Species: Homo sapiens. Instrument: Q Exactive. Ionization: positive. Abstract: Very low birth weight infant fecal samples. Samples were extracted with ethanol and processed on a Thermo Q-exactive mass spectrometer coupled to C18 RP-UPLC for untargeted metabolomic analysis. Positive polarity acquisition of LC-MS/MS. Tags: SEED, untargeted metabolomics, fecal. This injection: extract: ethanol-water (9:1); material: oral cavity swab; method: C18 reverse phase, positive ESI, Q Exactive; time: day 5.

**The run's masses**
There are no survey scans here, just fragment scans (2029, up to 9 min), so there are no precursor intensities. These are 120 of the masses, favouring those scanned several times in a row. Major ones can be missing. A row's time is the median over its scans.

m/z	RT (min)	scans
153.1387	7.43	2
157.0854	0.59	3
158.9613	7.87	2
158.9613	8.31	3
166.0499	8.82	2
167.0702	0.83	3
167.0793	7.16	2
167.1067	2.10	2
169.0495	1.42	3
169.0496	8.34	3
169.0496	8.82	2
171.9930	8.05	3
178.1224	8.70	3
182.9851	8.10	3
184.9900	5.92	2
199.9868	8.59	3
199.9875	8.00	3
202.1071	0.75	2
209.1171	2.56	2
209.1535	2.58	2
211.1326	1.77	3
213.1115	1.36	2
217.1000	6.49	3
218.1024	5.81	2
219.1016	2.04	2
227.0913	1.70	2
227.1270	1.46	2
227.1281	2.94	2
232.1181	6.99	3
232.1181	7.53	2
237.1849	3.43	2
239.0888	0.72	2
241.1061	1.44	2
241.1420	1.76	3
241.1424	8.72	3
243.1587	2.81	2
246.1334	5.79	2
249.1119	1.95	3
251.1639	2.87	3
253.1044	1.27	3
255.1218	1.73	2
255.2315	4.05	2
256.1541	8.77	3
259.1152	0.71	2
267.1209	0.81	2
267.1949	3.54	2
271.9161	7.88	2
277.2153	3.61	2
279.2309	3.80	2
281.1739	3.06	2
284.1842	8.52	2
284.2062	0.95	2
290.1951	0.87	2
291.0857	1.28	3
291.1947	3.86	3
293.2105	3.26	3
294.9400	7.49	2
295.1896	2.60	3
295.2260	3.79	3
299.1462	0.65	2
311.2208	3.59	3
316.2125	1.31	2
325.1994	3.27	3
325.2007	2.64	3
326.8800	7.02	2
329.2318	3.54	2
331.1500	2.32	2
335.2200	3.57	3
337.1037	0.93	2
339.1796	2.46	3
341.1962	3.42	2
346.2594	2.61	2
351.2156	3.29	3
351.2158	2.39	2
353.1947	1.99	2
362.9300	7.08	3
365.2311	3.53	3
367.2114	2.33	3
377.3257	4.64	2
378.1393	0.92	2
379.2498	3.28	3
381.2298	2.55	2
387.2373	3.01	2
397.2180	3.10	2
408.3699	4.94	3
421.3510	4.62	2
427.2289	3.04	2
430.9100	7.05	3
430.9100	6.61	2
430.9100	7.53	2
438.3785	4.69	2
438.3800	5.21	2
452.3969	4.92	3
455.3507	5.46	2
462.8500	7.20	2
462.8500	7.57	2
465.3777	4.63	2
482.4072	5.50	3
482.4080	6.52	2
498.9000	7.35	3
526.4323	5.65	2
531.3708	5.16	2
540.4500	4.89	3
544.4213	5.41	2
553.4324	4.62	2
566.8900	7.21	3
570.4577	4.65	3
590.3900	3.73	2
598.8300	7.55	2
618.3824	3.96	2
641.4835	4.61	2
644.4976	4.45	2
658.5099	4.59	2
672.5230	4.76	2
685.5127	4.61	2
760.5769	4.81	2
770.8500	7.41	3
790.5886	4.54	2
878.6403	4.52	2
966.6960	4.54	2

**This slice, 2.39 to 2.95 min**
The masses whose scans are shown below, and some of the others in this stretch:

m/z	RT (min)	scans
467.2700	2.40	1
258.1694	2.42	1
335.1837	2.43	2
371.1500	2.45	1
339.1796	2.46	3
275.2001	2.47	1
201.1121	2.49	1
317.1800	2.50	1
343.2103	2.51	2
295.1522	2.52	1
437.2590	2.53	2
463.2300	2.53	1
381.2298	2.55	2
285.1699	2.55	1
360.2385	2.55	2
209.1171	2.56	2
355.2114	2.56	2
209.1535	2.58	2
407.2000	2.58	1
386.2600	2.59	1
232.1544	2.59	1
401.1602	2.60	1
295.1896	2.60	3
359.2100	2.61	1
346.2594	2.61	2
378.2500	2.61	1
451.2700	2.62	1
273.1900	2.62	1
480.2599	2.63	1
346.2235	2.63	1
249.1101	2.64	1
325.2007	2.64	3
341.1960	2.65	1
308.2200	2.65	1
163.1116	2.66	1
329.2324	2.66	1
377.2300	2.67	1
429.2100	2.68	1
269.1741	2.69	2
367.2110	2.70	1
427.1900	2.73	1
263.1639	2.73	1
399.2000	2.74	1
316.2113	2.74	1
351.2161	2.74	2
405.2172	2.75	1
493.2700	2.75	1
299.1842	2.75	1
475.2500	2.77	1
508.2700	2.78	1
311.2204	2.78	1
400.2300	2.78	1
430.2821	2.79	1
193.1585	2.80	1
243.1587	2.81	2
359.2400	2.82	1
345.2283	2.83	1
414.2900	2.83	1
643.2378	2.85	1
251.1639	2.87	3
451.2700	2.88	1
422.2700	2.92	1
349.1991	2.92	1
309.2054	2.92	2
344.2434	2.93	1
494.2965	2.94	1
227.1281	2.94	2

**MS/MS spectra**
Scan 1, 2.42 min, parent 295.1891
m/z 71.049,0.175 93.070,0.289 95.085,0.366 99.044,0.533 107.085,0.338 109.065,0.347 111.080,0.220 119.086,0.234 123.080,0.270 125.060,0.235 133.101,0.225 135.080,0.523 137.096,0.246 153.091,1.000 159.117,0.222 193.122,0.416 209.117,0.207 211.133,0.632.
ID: Ion formula C17H27O4+; adduct and structure open.
Peak assignments: 211.133 C12H19O3+ loss of C5H8O; 209.117 C12H17O3+ loss of C5H10O; 193.122 C12H17O2+; 159.117 C12H15+; 153.091 C9H13O2+; 137.096 C9H13O+; 133.101 C10H13+; 125.060 C7H9O2+; 119.086 C9H11+; 111.080 C7H11O+; 109.065 C7H9O+; 107.085 C8H11+; 99.044 C5H7O2+; 95.085 C7H11+; 93.070 C7H9+; 71.049 C4H7O+

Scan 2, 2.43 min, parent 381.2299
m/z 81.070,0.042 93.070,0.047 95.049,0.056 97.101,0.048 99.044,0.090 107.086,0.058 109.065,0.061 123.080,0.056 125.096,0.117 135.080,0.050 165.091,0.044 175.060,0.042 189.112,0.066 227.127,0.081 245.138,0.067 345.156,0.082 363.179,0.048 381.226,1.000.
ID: Best ion formula, uncertain: C21H33O6+. This scan alone may not settle the call.
Peak assignments: 381.226 precursor; 245.138 C12H21O5+; 227.127 C12H19O4+; 189.112 C9H17O4+; 175.060 C7H11O5+; 165.091 C10H13O2+; 109.065 C7H9O+; 107.086 C8H11+; 99.044 C5H7O2+; 97.101 C7H13+; 95.049 C6H7O+; 93.070 C7H9+; 81.070 C6H9+

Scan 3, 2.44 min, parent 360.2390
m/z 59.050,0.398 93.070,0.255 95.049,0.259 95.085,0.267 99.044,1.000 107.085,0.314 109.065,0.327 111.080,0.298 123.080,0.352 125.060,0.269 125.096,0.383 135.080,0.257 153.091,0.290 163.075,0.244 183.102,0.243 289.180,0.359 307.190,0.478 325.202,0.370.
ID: C18H34NO6+; most likely C18H30O6 as [M+NH4]+. No structure assigned.
Peak assignments: 325.202 C18H29O5+ loss of H2O + NH3; 307.190 C18H27O4+ loss of 2 H2O + NH3; 289.180 C18H25O3+; 183.102 C10H15O3+; 163.075 C10H11O2+; 153.091 C9H13O2+; 125.060 C7H9O2+; 111.080 C7H11O+; 109.065 C7H9O+; 107.085 C8H11+; 99.044 C5H7O2+; 95.085 C7H11+; 95.049 C6H7O+; 93.070 C7H9+; 59.050 C3H7O+

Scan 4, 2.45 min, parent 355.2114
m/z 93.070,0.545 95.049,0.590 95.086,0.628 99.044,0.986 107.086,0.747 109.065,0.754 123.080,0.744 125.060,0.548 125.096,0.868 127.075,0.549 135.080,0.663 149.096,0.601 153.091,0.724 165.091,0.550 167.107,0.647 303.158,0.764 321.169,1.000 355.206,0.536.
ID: Best ion formula, uncertain: C19H31O6+. The call may need more than this one scan.
Peak assignments: 321.169 C18H25O5+; 303.158 C18H23O4+; 167.107 C10H15O2+; 165.091 C10H13O2+; 153.091 C9H13O2+; 149.096 C10H13O+; 127.075 C7H11O2+; 125.060 C7H9O2+; 109.065 C7H9O+; 107.086 C8H11+; 99.044 C5H7O2+; 95.086 C7H11+; 95.049 C6H7O+; 93.070 C7H9+

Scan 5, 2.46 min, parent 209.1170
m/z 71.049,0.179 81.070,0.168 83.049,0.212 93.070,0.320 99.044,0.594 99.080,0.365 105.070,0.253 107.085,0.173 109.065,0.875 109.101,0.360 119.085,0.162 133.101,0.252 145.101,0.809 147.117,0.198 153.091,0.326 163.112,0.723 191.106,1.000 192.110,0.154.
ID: Ion formula C12H17O3+; adduct and structure open.
Peak assignments: 191.106 C12H15O2+ loss of H2O; 163.112 C11H15O+ loss of CH2O2; 153.091 C9H13O2+ loss of C3H4O; 147.117 C11H15+ loss of CH2O3; 145.101 C11H13+ loss of CH2O2 + H2O; 133.101 C10H13+ loss of C2H4O3; 119.085 C9H11+ loss of C3H6O3; 109.101 C8H13+; 109.065 C7H9O+; 107.085 C8H11+; 105.070 C8H9+; 99.080 C6H11O+; 99.044 C5H7O2+; 93.070 C7H9+; 83.049 C5H7O+; 81.070 C6H9+; 71.049 C4H7O+

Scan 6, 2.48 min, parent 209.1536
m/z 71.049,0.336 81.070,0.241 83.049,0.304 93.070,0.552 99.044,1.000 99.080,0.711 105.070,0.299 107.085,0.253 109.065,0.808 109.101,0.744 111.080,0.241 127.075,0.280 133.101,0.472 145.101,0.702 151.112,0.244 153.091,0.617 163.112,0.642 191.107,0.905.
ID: C13H21O2+; most likely C13H20O2 as [M+H]+. No structure assigned.
Peak assignments: 163.112 C11H15O+ loss of C2H6O; 153.091 C9H13O2+ loss of C4H8; 151.112 C10H15O+ loss of C3H6O; 145.101 C11H13+; 133.101 C10H13+ loss of C3H8O2; 127.075 C7H11O2+ loss of C6H10; 111.080 C7H11O+ loss of C6H10O; 109.101 C8H13+; 109.065 C7H9O+; 107.085 C8H11+; 105.070 C8H9+; 99.080 C6H11O+; 99.044 C5H7O2+; 93.070 C7H9+; 83.049 C5H7O+; 81.070 C6H9+; 71.049 C4H7O+

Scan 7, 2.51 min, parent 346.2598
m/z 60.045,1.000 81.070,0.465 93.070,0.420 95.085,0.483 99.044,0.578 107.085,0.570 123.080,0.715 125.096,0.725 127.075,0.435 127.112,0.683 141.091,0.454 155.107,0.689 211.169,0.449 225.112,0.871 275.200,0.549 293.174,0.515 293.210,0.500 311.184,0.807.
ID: Best ion formula, uncertain: C18H36NO5+. This scan alone may not settle the call.
Peak assignments: 293.210 C18H29O3+ loss of 2 H2O + NH3; 275.200 C18H27O2+; 211.169 C13H23O2+; 155.107 C9H15O2+; 141.091 C8H13O2+; 127.112 C8H15O+; 127.075 C7H11O2+; 107.085 C8H11+; 99.044 C5H7O2+; 95.085 C7H11+; 93.070 C7H9+; 81.070 C6H9+

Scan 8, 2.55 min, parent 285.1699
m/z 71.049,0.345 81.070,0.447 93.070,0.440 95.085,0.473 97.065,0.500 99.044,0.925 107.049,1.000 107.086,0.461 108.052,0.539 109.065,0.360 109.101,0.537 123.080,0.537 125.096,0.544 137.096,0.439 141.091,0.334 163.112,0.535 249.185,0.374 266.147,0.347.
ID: C15H25O5+; most likely C15H24O5 as [M+H]+. No structure assigned.
Peak assignments: 163.112 C11H15O+; 141.091 C8H13O2+; 137.096 C9H13O+; 109.101 C8H13+; 109.065 C7H9O+; 107.086 C8H11+; 107.049 C7H7O+; 99.044 C5H7O2+; 97.065 C6H9O+; 95.085 C7H11+; 93.070 C7H9+; 81.070 C6H9+; 71.049 C4H7O+
Candidates for C15H24O5 [M+H]+, with the chance of each: Dihydroartemisinin, CC1CCC2C(C)C(O)OC3OC4(C)CCC1C32OO4, p=0.44; CC1CCC2C(C)C(O)OC3OCC4(C)CC1C32OO4, p=0.08; C=CC1OC2(C)CCC3OC(C)OCC3OC2CC1O, p=0.07; other, p=0.41

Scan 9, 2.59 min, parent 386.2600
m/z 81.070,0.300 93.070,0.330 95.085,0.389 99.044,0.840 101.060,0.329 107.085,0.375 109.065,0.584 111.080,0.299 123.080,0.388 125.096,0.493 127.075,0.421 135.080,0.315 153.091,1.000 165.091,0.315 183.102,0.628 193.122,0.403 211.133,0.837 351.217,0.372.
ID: By mass alone: 107.085 C8H11+, 95.085 C7H11+, 93.070 C7H9+, 81.070 C6H9+. No confident formula. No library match.

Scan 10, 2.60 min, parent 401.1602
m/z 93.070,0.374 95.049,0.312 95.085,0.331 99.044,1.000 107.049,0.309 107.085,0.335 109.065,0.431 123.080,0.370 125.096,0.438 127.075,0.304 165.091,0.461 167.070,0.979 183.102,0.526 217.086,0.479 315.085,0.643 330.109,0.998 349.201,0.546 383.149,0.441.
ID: Best ion formula, uncertain: C22H25O7+. This scan alone may not settle the call.
Peak assignments: 383.149 C22H23O6+ loss of H2O; 330.109 C18H18O6+•; 315.085 C17H15O6+ loss of C5H10O; 217.086 C13H13O3+; 183.102 C10H15O3+; 167.070 C9H11O3+; 165.091 C10H13O2+; 127.075 C7H11O2+; 109.065 C7H9O+; 107.085 C8H11+; 107.049 C7H7O+; 99.044 C5H7O2+; 95.085 C7H11+; 95.049 C6H7O+; 93.070 C7H9+

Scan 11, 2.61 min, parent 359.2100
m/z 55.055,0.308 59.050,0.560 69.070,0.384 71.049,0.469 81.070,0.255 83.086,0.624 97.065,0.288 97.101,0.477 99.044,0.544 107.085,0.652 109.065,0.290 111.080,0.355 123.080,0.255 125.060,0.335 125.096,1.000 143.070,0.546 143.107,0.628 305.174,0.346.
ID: By mass alone: 107.085 C8H11+, 97.101 C7H13+, 83.086 C6H11+, 81.070 C6H9+, 69.070 C5H9+, 59.050 C3H7O+, 55.055 C4H7+. No confident formula. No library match.

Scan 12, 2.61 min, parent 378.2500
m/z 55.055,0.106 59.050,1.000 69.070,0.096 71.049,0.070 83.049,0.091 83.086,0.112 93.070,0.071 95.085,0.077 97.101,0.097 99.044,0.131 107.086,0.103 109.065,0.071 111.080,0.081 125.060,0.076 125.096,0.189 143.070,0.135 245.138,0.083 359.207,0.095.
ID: C18H36NO7+; most likely C18H32O7 as [M+NH4]+. No structure assigned.
Peak assignments: 245.138 C12H21O5+; 143.070 C7H11O3+; 125.060 C7H9O2+; 111.080 C7H11O+; 109.065 C7H9O+; 107.086 C8H11+; 99.044 C5H7O2+; 97.101 C7H13+; 95.085 C7H11+; 93.070 C7H9+; 83.086 C6H11+; 83.049 C5H7O+; 71.049 C4H7O+; 69.070 C5H9+; 59.050 C3H7O+; 55.055 C4H7+

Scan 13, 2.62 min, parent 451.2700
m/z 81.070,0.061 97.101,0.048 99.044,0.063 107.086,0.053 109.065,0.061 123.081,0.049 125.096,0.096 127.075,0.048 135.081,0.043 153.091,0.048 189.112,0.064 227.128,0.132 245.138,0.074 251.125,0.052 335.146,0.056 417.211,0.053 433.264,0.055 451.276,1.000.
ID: By mass alone: 107.086 C8H11+, 97.101 C7H13+, 81.070 C6H9+. Candidate ion formulas, none certain: C25H39O7+ 0.26. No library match.

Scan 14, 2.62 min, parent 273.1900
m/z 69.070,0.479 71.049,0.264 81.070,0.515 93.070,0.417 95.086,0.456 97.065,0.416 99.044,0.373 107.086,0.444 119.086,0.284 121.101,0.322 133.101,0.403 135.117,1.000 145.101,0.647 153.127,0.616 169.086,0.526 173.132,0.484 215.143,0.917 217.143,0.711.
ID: Best ion formula, uncertain: C14H26NO4+. The selected precursor is its M+1 isotope peak.

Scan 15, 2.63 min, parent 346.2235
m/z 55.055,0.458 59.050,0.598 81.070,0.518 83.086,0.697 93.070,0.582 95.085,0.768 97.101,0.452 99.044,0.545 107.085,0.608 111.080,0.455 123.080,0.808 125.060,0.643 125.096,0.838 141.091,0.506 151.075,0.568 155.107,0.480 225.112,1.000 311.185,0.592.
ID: Best ion formula, uncertain: C17H32NO6+. This scan alone may not settle the call.
Peak assignments: 311.185 C17H27O5+ loss of H2O + NH3; 155.107 C9H15O2+; 151.075 C9H11O2+; 141.091 C8H13O2+; 125.060 C7H9O2+; 111.080 C7H11O+; 107.085 C8H11+; 99.044 C5H7O2+; 97.101 C7H13+; 95.085 C7H11+; 93.070 C7H9+; 83.086 C6H11+; 81.070 C6H9+; 59.050 C3H7O+; 55.055 C4H7+

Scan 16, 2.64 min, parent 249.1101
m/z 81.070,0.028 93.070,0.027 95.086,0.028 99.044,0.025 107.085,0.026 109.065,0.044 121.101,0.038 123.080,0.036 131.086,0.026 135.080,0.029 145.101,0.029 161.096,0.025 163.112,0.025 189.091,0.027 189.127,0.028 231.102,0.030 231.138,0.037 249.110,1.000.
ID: C12H18NaO4+; most likely C12H18O4 as [M+Na]+. No structure assigned.
Peak assignments: 249.110 precursor; 189.091 C12H13O2+; 163.112 C11H15O+ loss of CH3NaO3; 161.096 C11H13O+; 145.101 C11H13+; 131.086 C10H11+; 109.065 C7H9O+; 107.085 C8H11+; 99.044 C5H7O2+; 95.086 C7H11+; 93.070 C7H9+; 81.070 C6H9+

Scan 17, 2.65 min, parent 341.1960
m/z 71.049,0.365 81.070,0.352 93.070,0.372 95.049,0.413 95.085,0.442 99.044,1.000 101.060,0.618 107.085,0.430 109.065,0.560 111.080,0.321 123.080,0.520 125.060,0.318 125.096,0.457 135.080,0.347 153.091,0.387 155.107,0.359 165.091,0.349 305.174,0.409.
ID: Ion formula C18H29O6+; adduct and structure open. This scan alone may not settle the call.
Peak assignments: 305.174 C18H25O4+ loss of 2 H2O; 165.091 C10H13O2+; 155.107 C9H15O2+; 153.091 C9H13O2+; 125.060 C7H9O2+; 111.080 C7H11O+; 109.065 C7H9O+; 107.085 C8H11+; 101.060 C5H9O2+; 99.044 C5H7O2+; 95.085 C7H11+; 95.049 C6H7O+; 93.070 C7H9+; 81.070 C6H9+; 71.049 C4H7O+

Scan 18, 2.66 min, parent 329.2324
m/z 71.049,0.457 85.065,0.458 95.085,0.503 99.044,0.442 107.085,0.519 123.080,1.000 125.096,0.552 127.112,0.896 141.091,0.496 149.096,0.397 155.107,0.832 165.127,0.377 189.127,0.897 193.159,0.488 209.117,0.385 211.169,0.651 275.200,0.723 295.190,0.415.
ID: C18H33O5+; most likely C18H32O5 as [M+H]+. No structure assigned.
Peak assignments: 295.190 C17H27O4+; 275.200 C18H27O2+ loss of 3 H2O; 211.169 C13H23O2+; 193.159 C13H21O+; 165.127 C11H17O+; 155.107 C9H15O2+; 149.096 C10H13O+; 141.091 C8H13O2+; 127.112 C8H15O+; 107.085 C8H11+; 99.044 C5H7O2+; 95.085 C7H11+; 85.065 C5H9O+; 71.049 C4H7O+

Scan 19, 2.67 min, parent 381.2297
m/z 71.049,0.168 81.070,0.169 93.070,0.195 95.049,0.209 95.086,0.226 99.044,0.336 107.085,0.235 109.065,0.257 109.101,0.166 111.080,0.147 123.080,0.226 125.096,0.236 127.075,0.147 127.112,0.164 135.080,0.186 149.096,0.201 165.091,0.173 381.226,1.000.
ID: Best ion formula, uncertain: C21H33O6+.
Peak assignments: 381.226 precursor; 165.091 C10H13O2+; 149.096 C10H13O+; 127.112 C8H15O+; 127.075 C7H11O2+; 111.080 C7H11O+; 109.101 C8H13+; 109.065 C7H9O+; 107.085 C8H11+; 99.044 C5H7O2+; 95.086 C7H11+; 95.049 C6H7O+; 93.070 C7H9+; 81.070 C6H9+; 71.049 C4H7O+

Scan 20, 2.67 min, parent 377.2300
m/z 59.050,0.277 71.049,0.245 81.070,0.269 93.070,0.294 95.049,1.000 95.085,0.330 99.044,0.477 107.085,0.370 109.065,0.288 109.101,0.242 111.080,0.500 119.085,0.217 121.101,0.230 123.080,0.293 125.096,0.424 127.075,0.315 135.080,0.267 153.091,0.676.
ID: Best ion formula, uncertain: C22H33O5+. This ion alone may not settle the call.
Peak assignments: 153.091 C9H13O2+; 127.075 C7H11O2+; 119.085 C9H11+; 111.080 C7H11O+; 109.101 C8H13+; 109.065 C7H9O+; 107.085 C8H11+; 99.044 C5H7O2+; 95.085 C7H11+; 95.049 C6H7O+; 93.070 C7H9+; 81.070 C6H9+; 71.049 C4H7O+; 59.050 C3H7O+

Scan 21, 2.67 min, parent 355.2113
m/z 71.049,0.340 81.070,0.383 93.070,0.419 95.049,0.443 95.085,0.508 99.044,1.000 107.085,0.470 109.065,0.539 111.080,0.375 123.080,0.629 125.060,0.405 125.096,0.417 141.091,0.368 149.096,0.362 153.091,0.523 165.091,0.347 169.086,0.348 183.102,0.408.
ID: Best ion formula, uncertain: C19H31O6+. This scan alone may not settle the call.
Peak assignments: 183.102 C10H15O3+; 169.086 C9H13O3+; 165.091 C10H13O2+; 153.091 C9H13O2+; 149.096 C10H13O+; 141.091 C8H13O2+; 125.060 C7H9O2+; 111.080 C7H11O+; 109.065 C7H9O+; 107.085 C8H11+; 99.044 C5H7O2+; 95.085 C7H11+; 95.049 C6H7O+; 93.070 C7H9+; 81.070 C6H9+; 71.049 C4H7O+

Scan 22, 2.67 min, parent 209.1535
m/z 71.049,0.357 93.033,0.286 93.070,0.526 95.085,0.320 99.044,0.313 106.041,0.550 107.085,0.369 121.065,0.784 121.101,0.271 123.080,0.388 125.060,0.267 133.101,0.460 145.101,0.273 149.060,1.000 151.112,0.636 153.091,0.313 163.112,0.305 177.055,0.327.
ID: C13H21O2+; most likely C13H20O2 as [M+H]+. No structure assigned.
Peak assignments: 163.112 C11H15O+ loss of C2H6O; 153.091 C9H13O2+ loss of C4H8; 151.112 C10H15O+ loss of C3H6O; 145.101 C11H13+; 133.101 C10H13+ loss of C3H8O2; 125.060 C7H9O2+ loss of C6H12; 121.065 C8H9O+ loss of C5H12O; 107.085 C8H11+; 106.041 C7H6O+•; 99.044 C5H7O2+; 95.085 C7H11+; 93.070 C7H9+; 93.033 C6H5O+; 71.049 C4H7O+
Candidates for C13H20O2 [M+H]+, with the chance of each: CC(=O)C=CC12OC1(C)CCCC2(C)C, p=0.10; hydroxy-beta-ionone, CC(=O)C=CC1=C(C)CC(O)CC1(C)C, p=0.06; other, p=0.84

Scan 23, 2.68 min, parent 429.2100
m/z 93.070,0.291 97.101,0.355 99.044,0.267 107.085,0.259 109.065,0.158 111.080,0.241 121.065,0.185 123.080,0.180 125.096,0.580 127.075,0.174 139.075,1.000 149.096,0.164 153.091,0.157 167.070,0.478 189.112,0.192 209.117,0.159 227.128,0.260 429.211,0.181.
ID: Best ion formula, uncertain: C21H33O9+. This scan alone may not settle the call.
Peak assignments: 429.211 precursor; 227.128 C12H19O4+; 209.117 C12H17O3+; 189.112 C9H17O4+; 167.070 C9H11O3+; 153.091 C9H13O2+; 149.096 C10H13O+; 139.075 C8H11O2+; 127.075 C7H11O2+; 121.065 C8H9O+; 111.080 C7H11O+; 109.065 C7H9O+; 107.085 C8H11+; 99.044 C5H7O2+; 97.101 C7H13+; 93.070 C7H9+

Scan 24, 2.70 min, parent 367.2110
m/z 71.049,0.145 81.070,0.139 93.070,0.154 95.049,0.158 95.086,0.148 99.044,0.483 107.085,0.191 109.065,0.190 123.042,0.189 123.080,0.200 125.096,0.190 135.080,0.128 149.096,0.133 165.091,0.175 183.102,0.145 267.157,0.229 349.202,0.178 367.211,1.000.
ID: Best ion formula, uncertain: C20H31O6+.
Peak assignments: 367.211 precursor; 349.202 C20H29O5+ loss of H2O; 183.102 C10H15O3+; 165.091 C10H13O2+; 149.096 C10H13O+; 109.065 C7H9O+; 107.085 C8H11+; 99.044 C5H7O2+; 95.086 C7H11+; 95.049 C6H7O+; 93.070 C7H9+; 81.070 C6H9+; 71.049 C4H7O+

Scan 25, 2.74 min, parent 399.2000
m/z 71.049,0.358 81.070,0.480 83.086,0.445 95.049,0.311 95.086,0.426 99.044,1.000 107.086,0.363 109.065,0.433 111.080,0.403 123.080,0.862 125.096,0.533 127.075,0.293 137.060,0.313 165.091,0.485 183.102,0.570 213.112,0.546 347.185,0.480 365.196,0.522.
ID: By mass alone: 107.086 C8H11+, 95.086 C7H11+, 83.086 C6H11+, 81.070 C6H9+. Candidate ion formulas, none certain: C20H31O8+ 0.41. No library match.

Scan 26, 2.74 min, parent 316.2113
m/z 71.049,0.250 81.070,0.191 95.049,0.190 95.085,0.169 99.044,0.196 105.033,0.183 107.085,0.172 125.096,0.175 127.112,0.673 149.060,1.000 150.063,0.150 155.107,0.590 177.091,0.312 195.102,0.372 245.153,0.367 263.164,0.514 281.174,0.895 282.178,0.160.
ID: C16H30NO5+; most likely C16H26O5 as [M+NH4]+. No structure assigned.
Peak assignments: 281.174 C16H25O4+ loss of H2O + NH3; 263.164 C16H23O3+ loss of 2 H2O + NH3; 245.153 C16H21O2+; 155.107 C9H15O2+; 149.060 C9H9O2+; 127.112 C8H15O+; 107.085 C8H11+; 105.033 C7H5O+; 99.044 C5H7O2+; 95.085 C7H11+; 95.049 C6H7O+; 81.070 C6H9+; 71.049 C4H7O+

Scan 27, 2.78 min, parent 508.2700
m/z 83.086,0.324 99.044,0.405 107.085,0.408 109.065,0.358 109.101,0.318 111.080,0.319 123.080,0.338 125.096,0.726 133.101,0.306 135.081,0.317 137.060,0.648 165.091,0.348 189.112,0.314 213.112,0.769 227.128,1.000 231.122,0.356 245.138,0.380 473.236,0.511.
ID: By mass alone: 133.101 C10H13+, 109.101 C8H13+, 107.085 C8H11+, 83.086 C6H11+. Candidate ion formulas, none certain: C30H38NO6+ 0.43; C27H42NO6S+ 0.25. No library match.

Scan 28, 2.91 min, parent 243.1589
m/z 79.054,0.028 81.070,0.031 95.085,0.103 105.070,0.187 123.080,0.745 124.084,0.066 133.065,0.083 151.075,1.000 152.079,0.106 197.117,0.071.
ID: C13H23O4+; most likely C13H22O4 as [M+H]+. No structure assigned. Much of the strong signal is not assigned to this ion.

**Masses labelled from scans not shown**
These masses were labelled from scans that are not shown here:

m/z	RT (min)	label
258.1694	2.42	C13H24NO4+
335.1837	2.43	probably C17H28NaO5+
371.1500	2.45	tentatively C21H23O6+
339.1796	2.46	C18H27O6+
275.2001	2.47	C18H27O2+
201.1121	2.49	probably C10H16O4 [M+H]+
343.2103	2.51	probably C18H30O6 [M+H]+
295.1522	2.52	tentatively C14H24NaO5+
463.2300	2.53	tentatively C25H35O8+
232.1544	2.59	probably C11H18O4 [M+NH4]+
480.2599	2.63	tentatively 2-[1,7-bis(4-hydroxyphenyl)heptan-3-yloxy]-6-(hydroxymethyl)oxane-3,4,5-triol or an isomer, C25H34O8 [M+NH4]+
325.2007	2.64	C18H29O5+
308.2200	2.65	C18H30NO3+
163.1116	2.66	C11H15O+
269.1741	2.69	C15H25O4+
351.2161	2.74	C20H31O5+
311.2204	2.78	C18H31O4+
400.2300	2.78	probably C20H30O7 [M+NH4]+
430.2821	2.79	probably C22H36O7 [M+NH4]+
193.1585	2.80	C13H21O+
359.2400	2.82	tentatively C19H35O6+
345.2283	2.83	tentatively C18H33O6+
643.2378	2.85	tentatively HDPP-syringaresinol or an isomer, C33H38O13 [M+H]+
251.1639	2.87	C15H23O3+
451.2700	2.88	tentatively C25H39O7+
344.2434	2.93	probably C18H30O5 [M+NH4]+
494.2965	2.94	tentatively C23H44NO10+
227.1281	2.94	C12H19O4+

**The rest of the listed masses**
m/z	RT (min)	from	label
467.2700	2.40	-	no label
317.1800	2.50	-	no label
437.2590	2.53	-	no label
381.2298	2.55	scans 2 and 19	tentatively C21H33O6+
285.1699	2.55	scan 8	probably C15H24O5 [M+H]+
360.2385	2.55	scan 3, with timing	probably [M+NH4]+ of the molecule that gives 343.2103 (C18H30O6)
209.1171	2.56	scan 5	C12H17O3+
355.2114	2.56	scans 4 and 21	tentatively C19H31O6+
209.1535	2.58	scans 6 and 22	probably C13H20O2 [M+H]+
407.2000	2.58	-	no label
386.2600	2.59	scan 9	no label
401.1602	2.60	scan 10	tentatively C22H25O7+
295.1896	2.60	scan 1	C17H27O4+
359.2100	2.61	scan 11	no label
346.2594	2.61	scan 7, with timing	probably [M+NH4]+ of the molecule that gives 329.2324 (C18H32O5)
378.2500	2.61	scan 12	probably C18H32O7 [M+NH4]+
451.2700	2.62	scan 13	no label
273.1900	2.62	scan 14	perhaps an isotope peak of C14H26NO4+
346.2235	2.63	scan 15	tentatively C17H32NO6+
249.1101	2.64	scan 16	probably C12H18O4 [M+Na]+
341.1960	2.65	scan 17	probably C18H29O6+
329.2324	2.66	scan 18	probably C18H32O5 [M+H]+
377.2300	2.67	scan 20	tentatively C22H33O5+
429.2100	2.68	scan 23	tentatively C21H33O9+
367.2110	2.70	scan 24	tentatively C20H31O6+
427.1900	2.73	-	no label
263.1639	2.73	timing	probably [M+H-2H2O]+ of the molecule that gives 316.2113 (C16H26O5)
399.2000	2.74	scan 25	no label
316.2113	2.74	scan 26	probably C16H26O5 [M+NH4]+
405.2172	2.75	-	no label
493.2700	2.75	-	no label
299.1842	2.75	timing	probably [M+H]+ of the molecule that gives 316.2113 (C16H26O5)
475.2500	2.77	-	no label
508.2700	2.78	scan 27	no label
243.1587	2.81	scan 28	probably C13H22O4 [M+H]+ (the spectrum may be mixed)
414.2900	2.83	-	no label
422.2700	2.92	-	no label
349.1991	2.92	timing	probably [M+Na]+ of the molecule that gives 344.2434 (C18H30O5)
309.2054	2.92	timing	probably [M+H-H2O]+ of the molecule that gives 344.2434 (C18H30O5)

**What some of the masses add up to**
- At 2.51 min, 2 masses probably come from one molecule, C18H30O6: 343.2103 [M+H]+ and 360.2385 [M+NH4]+.
- At 2.66 min, 2 masses probably come from one molecule, C18H32O5: 329.2324 [M+H]+ and 346.2594 [M+NH4]+.
- At 2.74 min, 3 masses probably come from one molecule, C16H26O5: 316.2113 [M+NH4]+, 299.1842 [M+H]+ and 263.1639 [M+H-2H2O]+.
- At 2.93 min, 3 masses probably come from one molecule, C18H30O5: 344.2434 [M+NH4]+, 349.1991 [M+Na]+ and 309.2054 [M+H-H2O]+.